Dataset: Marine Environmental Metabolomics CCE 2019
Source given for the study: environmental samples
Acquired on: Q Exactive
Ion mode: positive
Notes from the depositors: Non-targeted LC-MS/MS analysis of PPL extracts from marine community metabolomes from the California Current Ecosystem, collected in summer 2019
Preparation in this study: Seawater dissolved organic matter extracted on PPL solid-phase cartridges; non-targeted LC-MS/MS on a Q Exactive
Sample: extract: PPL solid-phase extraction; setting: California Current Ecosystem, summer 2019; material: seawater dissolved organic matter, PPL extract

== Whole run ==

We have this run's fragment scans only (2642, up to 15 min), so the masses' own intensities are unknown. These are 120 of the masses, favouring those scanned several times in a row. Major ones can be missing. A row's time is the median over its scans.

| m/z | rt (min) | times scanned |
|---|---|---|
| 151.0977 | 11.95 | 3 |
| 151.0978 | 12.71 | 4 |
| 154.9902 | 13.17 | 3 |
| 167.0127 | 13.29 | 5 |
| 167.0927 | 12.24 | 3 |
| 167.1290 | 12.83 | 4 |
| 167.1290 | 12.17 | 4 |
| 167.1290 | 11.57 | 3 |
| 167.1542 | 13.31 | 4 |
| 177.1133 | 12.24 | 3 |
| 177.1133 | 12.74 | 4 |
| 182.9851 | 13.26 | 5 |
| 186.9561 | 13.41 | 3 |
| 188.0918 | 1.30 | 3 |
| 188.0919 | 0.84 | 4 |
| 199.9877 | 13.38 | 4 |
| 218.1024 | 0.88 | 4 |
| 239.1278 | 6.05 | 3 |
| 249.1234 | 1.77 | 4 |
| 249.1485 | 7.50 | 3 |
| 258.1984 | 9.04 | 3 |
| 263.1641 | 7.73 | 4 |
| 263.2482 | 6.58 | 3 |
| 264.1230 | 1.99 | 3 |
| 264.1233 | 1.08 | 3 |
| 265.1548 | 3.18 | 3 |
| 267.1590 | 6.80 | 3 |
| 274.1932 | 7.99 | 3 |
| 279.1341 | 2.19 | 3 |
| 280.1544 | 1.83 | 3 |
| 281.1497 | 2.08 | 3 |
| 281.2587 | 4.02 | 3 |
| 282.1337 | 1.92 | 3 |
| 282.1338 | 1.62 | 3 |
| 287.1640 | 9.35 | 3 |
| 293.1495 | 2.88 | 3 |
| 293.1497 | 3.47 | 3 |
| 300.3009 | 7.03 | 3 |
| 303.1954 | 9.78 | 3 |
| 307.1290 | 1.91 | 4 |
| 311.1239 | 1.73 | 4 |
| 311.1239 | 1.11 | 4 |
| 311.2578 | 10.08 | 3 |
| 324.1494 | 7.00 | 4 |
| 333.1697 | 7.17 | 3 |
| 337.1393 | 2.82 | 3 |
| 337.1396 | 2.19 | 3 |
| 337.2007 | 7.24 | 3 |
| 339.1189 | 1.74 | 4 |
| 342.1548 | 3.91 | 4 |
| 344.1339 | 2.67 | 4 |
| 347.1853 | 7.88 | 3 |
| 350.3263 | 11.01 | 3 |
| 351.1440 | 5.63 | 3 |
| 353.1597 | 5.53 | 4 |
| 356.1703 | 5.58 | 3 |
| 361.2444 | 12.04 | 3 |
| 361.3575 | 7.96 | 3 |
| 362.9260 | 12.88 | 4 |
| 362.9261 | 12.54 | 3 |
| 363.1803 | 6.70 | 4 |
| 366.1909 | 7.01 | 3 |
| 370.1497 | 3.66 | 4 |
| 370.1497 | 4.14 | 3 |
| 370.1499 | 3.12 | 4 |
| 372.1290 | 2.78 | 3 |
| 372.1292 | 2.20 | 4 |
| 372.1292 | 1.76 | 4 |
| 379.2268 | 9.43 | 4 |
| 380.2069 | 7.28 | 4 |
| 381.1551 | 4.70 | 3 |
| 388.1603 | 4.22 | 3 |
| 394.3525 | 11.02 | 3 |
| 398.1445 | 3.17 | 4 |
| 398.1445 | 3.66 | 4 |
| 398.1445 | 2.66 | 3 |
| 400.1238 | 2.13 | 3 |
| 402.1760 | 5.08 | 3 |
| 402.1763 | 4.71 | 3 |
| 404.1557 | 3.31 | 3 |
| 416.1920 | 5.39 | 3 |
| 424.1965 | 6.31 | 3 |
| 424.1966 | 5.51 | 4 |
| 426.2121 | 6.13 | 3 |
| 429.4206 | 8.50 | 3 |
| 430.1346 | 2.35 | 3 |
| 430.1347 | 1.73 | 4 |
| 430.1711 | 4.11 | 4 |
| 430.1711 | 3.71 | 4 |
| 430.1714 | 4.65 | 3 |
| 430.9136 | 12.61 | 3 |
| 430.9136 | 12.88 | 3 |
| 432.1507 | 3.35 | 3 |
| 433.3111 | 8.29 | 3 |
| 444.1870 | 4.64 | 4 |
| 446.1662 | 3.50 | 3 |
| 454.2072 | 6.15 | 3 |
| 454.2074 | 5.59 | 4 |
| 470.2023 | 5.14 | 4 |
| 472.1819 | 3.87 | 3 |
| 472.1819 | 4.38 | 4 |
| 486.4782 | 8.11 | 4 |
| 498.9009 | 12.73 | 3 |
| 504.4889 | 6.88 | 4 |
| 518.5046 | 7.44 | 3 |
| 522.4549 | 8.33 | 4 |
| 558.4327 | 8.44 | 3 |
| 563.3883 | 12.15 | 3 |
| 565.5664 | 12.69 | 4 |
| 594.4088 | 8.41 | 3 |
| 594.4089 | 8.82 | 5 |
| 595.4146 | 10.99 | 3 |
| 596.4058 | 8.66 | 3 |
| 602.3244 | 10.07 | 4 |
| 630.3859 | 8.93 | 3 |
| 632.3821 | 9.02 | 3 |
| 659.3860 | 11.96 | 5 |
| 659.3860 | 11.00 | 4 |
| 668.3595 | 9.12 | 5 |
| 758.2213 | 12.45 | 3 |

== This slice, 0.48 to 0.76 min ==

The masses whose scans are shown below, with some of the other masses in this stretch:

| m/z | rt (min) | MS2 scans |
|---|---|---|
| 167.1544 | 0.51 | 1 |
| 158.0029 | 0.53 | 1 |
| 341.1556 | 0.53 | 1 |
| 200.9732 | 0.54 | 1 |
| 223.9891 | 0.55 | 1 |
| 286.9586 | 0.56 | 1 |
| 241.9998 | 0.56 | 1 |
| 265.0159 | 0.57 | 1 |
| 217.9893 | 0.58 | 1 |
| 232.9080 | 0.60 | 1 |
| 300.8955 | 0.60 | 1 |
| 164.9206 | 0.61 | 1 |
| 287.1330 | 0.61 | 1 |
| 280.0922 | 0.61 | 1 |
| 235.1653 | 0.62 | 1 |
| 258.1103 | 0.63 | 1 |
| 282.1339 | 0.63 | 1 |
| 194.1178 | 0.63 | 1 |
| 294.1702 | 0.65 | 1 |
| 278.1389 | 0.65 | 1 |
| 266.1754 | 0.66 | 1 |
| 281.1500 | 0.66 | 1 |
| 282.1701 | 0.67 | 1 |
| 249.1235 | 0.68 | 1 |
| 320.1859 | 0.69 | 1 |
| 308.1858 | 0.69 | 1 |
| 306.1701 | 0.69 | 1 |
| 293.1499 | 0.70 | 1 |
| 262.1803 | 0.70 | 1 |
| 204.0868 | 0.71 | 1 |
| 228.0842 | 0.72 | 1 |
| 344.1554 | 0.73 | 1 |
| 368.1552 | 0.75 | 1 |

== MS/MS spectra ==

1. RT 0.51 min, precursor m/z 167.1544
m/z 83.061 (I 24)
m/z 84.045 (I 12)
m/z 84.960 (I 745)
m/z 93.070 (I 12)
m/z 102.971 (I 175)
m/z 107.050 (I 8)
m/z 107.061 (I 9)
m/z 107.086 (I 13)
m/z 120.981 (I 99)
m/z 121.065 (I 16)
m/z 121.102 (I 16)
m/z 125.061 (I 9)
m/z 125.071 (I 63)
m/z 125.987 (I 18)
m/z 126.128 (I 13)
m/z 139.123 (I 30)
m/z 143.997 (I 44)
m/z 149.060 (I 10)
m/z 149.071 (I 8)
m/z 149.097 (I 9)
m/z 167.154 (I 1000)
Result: Likely inorganic or metal-containing ion. A better scan would help confirm this. Confidence 0.78.

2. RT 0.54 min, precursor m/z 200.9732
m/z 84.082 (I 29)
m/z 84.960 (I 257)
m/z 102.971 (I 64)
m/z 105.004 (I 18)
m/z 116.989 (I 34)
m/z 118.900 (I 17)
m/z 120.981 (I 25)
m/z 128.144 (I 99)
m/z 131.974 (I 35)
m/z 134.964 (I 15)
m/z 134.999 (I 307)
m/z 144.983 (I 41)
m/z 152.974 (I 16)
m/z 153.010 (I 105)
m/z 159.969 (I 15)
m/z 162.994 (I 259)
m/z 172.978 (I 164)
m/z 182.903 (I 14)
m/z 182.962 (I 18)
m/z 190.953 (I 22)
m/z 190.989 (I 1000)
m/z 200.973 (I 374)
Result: Probably not a sample metabolite as such: calcium adduct ion, CaC8H3NO3+. Confidence 0.93.

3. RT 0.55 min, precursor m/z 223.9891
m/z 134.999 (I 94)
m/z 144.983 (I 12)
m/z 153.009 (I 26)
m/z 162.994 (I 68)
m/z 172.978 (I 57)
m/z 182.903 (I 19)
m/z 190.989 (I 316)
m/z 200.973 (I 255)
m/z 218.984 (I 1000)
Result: Likely metal adduct ion. Confidence 0.58.

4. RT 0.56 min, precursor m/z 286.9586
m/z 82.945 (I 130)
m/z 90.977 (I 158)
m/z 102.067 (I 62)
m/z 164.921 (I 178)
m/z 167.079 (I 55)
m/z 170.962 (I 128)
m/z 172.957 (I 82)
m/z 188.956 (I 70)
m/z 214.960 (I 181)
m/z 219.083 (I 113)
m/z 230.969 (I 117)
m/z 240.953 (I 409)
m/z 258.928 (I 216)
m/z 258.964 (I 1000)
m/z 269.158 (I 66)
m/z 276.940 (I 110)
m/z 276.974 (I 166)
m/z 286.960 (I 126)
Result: Likely inorganic or metal-containing ion. Confidence 0.80.

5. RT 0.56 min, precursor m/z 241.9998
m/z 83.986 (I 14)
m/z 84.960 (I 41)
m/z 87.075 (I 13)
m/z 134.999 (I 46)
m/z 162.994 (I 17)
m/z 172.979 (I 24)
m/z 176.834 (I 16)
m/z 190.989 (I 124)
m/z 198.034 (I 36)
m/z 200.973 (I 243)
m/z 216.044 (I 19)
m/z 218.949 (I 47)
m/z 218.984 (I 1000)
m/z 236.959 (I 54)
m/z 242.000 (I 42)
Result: Likely inorganic or metal-containing ion. Confidence 0.80.

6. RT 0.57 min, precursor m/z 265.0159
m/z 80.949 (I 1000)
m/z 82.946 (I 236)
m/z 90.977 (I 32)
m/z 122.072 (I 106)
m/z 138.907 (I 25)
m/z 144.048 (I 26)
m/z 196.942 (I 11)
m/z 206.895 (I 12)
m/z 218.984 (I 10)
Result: Likely inorganic or metal-containing ion. Confidence 0.80.

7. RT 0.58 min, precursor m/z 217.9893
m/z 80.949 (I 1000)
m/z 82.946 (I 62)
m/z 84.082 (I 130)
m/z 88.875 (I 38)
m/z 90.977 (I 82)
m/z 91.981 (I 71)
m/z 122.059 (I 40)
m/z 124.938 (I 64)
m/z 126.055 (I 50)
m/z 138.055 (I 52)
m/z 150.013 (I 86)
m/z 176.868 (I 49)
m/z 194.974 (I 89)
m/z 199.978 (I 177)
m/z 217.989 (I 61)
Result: Likely inorganic or metal-containing ion. Confidence 0.80.

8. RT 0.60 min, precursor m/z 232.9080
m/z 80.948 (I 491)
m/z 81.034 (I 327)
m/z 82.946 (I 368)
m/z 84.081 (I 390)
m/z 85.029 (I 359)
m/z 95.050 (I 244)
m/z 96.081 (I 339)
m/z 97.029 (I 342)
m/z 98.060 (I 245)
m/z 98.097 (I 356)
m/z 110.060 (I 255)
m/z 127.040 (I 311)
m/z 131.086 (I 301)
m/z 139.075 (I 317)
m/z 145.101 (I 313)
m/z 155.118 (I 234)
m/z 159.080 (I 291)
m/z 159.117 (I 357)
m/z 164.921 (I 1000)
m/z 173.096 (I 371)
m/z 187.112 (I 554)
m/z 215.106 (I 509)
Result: No formula scored well. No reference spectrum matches.

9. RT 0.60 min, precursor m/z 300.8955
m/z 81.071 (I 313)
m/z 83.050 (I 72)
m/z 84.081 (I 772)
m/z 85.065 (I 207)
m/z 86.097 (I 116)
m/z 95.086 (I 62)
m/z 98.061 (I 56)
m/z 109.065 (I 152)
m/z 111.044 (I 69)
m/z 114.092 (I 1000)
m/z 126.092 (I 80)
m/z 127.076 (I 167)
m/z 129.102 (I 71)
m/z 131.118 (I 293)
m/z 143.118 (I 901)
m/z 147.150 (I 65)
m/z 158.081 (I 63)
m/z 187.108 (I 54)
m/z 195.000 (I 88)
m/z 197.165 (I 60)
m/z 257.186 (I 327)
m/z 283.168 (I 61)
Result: Likely inorganic or metal-containing ion. A better scan would help confirm this. Confidence 0.78.

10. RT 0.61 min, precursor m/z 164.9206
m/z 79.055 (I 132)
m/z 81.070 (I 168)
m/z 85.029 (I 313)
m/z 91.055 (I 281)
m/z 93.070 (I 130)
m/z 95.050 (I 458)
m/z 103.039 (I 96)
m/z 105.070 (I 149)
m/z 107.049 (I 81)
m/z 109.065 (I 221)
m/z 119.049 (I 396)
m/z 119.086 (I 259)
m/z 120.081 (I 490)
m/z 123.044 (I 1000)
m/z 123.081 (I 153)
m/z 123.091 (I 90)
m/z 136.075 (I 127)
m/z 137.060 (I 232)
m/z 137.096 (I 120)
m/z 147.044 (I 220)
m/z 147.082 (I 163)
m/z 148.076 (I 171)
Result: No formula scored well. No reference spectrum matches.

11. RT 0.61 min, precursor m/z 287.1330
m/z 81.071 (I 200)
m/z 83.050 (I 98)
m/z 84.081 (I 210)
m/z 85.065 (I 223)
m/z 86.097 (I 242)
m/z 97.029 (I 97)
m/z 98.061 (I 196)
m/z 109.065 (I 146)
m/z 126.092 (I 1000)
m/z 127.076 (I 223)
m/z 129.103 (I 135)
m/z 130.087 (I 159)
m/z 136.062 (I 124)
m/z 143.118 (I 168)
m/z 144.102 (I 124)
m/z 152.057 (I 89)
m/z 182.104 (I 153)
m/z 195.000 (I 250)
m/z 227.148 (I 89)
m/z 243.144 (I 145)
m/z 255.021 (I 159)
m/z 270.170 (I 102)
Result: Losses from the precursor: CO2 to 243.144. Fragments with one fitting formula: 136.062 C5H6N5+, 130.087 C6H12NO2+, 129.103 C6H13N2O+, 127.076 C7H11O2+, 109.065 C7H9O+, 98.061 C5H8NO+, 97.029 C5H5O2+, 86.097 C5H12N+, 85.065 C5H9O+, 84.081 C5H10N+, 83.050 C5H7O+, 81.071 C6H9+. No formula scored well. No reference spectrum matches.

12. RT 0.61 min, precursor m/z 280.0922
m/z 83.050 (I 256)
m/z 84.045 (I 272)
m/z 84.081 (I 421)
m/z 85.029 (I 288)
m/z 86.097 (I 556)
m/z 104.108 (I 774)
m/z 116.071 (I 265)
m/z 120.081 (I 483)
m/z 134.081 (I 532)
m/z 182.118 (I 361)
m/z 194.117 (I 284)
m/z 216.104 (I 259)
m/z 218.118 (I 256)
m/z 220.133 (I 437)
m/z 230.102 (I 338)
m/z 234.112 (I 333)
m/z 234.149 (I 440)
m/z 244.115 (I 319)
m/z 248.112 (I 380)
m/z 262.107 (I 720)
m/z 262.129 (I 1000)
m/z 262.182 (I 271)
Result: Ion formula C8H20NNaO6P+; adduct and structure open. A better scan would help confirm this.

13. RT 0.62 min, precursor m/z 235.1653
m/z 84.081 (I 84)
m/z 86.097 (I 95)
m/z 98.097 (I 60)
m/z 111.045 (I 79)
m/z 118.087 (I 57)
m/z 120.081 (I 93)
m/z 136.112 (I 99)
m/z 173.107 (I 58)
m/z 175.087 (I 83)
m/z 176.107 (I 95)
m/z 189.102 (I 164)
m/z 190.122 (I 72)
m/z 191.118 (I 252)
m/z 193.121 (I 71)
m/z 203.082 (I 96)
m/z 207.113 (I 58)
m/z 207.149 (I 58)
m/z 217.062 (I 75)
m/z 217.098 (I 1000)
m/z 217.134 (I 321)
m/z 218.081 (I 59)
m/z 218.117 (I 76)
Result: Fragments with one fitting formula: 118.087 C5H12NO2+, 98.097 C6H12N+, 86.097 C5H12N+, 84.081 C5H10N+. No formula scored well. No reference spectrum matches.

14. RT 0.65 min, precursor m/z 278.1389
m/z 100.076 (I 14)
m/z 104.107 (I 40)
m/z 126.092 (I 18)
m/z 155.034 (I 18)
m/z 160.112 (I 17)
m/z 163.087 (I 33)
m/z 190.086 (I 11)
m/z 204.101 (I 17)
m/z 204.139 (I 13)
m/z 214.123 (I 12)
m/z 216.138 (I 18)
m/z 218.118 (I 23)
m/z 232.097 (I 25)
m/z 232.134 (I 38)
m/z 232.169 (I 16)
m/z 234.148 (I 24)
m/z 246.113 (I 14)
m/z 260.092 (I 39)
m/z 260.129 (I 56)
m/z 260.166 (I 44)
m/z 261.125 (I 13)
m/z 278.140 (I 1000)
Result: C15H20NO4+; most likely C15H19NO4 as [M+H]+. No structure assigned. Confidence 0.83.
Annotated peaks: 278.140 C15H20NO4+ (precursor) | 260.129 C15H18NO3+ | 246.113 C14H16NO3+ | 232.134 C14H18NO2+ | 232.097 C13H14NO3+ | 218.118 C13H16NO2+ | 214.123 C14H16NO+ | 204.139 C13H18NO+ | 190.086 C11H12NO2+ | 160.112 C11H14N+ | 155.034 C7H7O4+ | 126.092 C7H12NO+ | 104.107 C5H14NO+ | 100.076 C5H10NO+

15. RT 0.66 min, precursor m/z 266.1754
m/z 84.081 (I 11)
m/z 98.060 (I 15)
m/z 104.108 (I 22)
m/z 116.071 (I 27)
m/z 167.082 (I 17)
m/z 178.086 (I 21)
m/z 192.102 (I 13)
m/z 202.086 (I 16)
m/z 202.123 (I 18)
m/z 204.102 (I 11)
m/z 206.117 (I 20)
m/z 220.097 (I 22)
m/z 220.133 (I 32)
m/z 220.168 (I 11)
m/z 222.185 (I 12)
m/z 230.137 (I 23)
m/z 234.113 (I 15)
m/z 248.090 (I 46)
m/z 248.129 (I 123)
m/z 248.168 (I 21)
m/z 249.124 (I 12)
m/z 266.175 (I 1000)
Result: Ion formula C15H24NO3+; adduct and structure open. A better scan would help confirm this.

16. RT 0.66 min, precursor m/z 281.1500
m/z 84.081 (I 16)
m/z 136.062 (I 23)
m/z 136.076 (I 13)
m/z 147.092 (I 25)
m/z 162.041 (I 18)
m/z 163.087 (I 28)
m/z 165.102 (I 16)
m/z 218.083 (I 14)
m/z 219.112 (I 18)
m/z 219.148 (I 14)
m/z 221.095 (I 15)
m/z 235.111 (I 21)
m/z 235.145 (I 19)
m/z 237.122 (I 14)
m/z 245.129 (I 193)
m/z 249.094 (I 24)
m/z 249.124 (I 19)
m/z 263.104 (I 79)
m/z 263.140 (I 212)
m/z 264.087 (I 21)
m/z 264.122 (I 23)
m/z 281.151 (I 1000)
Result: Ion formula C14H21N2O4+; adduct and structure open. A better scan would help confirm this. Confidence 0.93.
Annotated peaks: 281.151 C14H21N2O4+ (precursor) | 263.140 C14H19N2O3+ | 249.124 C13H17N2O3+ | 245.129 C14H17N2O2+ | 235.145 C13H19N2O2+ | 219.112 C12H15N2O2+ | 165.102 C9H13N2O+ | 163.087 C9H11N2O+ | 147.092 C9H11N2+ | 136.076 C8H10NO+ | 84.081 C5H10N+

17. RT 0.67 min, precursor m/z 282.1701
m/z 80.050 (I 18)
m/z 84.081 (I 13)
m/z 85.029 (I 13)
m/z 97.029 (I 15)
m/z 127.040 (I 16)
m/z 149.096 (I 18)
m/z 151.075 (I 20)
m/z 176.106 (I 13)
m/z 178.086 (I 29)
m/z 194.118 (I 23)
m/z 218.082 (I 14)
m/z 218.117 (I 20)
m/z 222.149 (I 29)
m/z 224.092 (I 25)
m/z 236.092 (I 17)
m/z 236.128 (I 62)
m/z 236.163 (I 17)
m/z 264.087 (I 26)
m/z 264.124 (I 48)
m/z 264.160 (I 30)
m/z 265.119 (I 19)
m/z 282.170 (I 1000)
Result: C15H24NO4+; most likely C15H23NO4 as [M+H]+. No structure assigned. Confidence 0.71.
Annotated peaks: 282.170 C15H24NO4+ (precursor) | 264.160 C15H22NO3+ | 236.128 C13H18NO3+ | 224.092 C11H14NO4+ | 222.149 C13H20NO2+ | 218.117 C13H16NO2+ | 194.118 C11H16NO2+ | 178.086 C10H12NO2+ | 151.075 C9H11O2+ | 149.096 C10H13O+ | 127.040 C6H7O3+ | 97.029 C5H5O2+ | 85.029 C4H5O2+ | 84.081 C5H10N+ | 80.050 C5H6N+

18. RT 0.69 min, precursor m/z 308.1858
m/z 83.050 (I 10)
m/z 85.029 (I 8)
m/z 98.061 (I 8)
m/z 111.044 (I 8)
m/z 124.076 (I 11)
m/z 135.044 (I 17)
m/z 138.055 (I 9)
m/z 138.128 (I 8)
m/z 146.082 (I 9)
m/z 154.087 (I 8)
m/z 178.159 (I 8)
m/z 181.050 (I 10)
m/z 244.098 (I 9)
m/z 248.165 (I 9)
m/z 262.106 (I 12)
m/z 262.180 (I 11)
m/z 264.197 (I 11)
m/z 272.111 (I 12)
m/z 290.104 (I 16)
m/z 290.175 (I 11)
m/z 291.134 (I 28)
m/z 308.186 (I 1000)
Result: Best ion formula, uncertain: C17H26NO4+. Confidence 0.84.
Annotated peaks: 308.186 C17H26NO4+ (precursor) | 290.175 C17H24NO3+ | 264.197 C16H26NO2+ | 262.180 C16H24NO2+ | 248.165 C15H22NO2+ | 181.050 C9H9O4+ | 178.159 C12H20N+ | 154.087 C8H12NO2+ | 146.082 C6H12NO3+ | 138.128 C9H16N+ | 138.055 C7H8NO2+ | 135.044 C8H7O2+ | 124.076 C7H10NO+ | 111.044 C6H7O2+ | 98.061 C5H8NO+ | 85.029 C4H5O2+ | 83.050 C5H7O+

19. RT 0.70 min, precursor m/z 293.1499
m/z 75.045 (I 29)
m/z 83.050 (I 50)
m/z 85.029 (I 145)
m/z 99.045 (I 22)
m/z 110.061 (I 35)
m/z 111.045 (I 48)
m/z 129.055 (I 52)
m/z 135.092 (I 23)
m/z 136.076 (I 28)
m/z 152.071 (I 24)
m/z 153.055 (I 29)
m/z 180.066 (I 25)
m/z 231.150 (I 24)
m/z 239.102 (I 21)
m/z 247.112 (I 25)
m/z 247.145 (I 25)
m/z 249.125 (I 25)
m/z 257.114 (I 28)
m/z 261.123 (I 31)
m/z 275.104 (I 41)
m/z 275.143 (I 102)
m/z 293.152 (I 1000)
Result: Best ion formula, uncertain: C15H21N2O4+. Confidence 0.60.
Annotated peaks: 293.152 C15H21N2O4+ (precursor) | 249.125 C13H17N2O3+ | 247.145 C14H19N2O2+ | 231.150 C14H19N2O+ | 180.066 C9H10NO3+ | 153.055 C8H9O3+ | 152.071 C8H10NO2+ | 136.076 C8H10NO+ | 135.092 C8H11N2+ | 129.055 C6H9O3+ | 111.045 C6H7O2+ | 110.061 C6H8NO+ | 99.045 C5H7O2+ | 85.029 C4H5O2+ | 83.050 C5H7O+ | 75.045 C3H7O2+

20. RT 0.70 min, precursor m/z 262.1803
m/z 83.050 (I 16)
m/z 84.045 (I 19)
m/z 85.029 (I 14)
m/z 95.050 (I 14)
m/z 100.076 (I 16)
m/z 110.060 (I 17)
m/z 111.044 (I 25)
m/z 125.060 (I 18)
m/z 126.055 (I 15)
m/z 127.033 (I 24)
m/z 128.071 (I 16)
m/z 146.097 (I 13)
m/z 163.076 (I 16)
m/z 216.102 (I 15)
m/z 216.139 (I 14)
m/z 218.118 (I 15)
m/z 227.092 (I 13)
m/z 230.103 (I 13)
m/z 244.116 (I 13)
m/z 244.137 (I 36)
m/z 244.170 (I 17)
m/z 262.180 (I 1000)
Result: C16H24NO2+; most likely C16H23NO2 as [M+H]+. No structure assigned. Confidence 0.85.
Chance of each structure for C16H23NO2 [M+H]+: Bufuralol, CCc1cccc2cc(C(O)CNC(C)(C)C)oc12 (27%) | CC1CC2=CC(=O)C3CCCN4CCCC23C4(O)C1 (9%) | CC1C=C2N3CCCC4C(=O)CC(C1)C24C(O)CC3 (8%) | Inundatine, CC1CC2CC(=O)C34CC(O)CN5CC3CC2C54C1 (4%) | other (52%)
Annotated peaks: 262.180 C16H24NO2+ (precursor) | 244.170 C16H22NO+ | 218.118 C13H16NO2+ | 216.139 C14H18NO+ | 163.076 C10H11O2+ | 146.097 C10H12N+ | 128.071 C6H10NO2+ | 126.055 C6H8NO2+ | 125.060 C7H9O2+ | 111.044 C6H7O2+ | 110.060 C6H8NO+ | 100.076 C5H10NO+ | 95.050 C6H7O+ | 85.029 C4H5O2+ | 84.045 C4H6NO+ | 83.050 C5H7O+

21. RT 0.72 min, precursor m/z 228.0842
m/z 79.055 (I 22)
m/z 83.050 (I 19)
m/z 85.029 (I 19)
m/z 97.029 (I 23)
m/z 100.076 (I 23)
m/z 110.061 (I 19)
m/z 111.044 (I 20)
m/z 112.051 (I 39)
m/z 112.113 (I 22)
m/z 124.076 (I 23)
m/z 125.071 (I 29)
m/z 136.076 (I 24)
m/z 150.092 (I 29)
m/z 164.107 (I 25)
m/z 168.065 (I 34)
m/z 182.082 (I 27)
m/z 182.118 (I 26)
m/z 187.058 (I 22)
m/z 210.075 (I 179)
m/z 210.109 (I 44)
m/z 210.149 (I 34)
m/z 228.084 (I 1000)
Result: Best ion formula, uncertain: C8H15NNaO5+. Confidence 0.81.
Annotated peaks: 228.084 C8H15NNaO5+ (precursor) | 210.075 C8H13NNaO4+ | 187.058 C6H12NaO5+ | 168.065 C8H10NO3+ | 136.076 C8H10NO+ | 124.076 C7H10NO+ | 111.044 C6H7O2+ | 110.061 C6H8NO+ | 100.076 C5H10NO+ | 97.029 C5H5O2+ | 85.029 C4H5O2+ | 83.050 C5H7O+ | 79.055 C6H7+

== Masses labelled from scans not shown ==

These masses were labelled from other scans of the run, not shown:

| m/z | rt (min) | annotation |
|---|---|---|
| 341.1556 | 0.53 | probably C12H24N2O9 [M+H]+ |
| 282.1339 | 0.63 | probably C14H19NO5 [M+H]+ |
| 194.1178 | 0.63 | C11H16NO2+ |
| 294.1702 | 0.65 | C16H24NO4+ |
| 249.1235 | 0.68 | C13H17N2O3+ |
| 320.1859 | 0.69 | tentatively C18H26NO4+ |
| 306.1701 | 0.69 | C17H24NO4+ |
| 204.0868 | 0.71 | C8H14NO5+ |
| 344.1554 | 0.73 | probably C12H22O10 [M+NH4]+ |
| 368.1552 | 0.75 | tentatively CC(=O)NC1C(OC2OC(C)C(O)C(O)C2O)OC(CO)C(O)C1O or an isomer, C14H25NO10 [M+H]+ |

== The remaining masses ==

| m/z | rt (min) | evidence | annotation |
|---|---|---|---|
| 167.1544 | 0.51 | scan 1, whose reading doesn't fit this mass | unknown |
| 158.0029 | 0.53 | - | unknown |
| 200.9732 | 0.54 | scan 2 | probably a calcium adduct ion |
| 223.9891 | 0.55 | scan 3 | probably a metal adduct ion |
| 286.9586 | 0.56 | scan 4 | probably an inorganic or metal-containing ion |
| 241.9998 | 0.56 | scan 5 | probably an inorganic or metal-containing ion |
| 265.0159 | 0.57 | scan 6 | probably an inorganic or metal-containing ion |
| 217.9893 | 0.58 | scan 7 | probably an inorganic or metal-containing ion |
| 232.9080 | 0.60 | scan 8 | unknown |
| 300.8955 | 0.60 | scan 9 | probably an inorganic or metal-containing ion |
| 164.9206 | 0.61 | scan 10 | unknown |
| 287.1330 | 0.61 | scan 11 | unknown |
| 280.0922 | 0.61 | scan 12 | probably C8H20NNaO6P+ |
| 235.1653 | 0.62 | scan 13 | unknown |
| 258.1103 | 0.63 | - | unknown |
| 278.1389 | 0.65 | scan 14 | probably C15H19NO4 [M+H]+ |
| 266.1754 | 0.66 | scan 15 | probably C15H24NO3+ |
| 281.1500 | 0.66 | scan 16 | probably C14H21N2O4+ |
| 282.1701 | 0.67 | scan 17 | probably C15H23NO4 [M+H]+ |
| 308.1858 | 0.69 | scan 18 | tentatively C17H26NO4+ |
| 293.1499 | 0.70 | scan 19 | tentatively C15H21N2O4+ |
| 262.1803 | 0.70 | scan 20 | probably C16H23NO2 [M+H]+ |
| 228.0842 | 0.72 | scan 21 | tentatively C8H15NNaO5+ |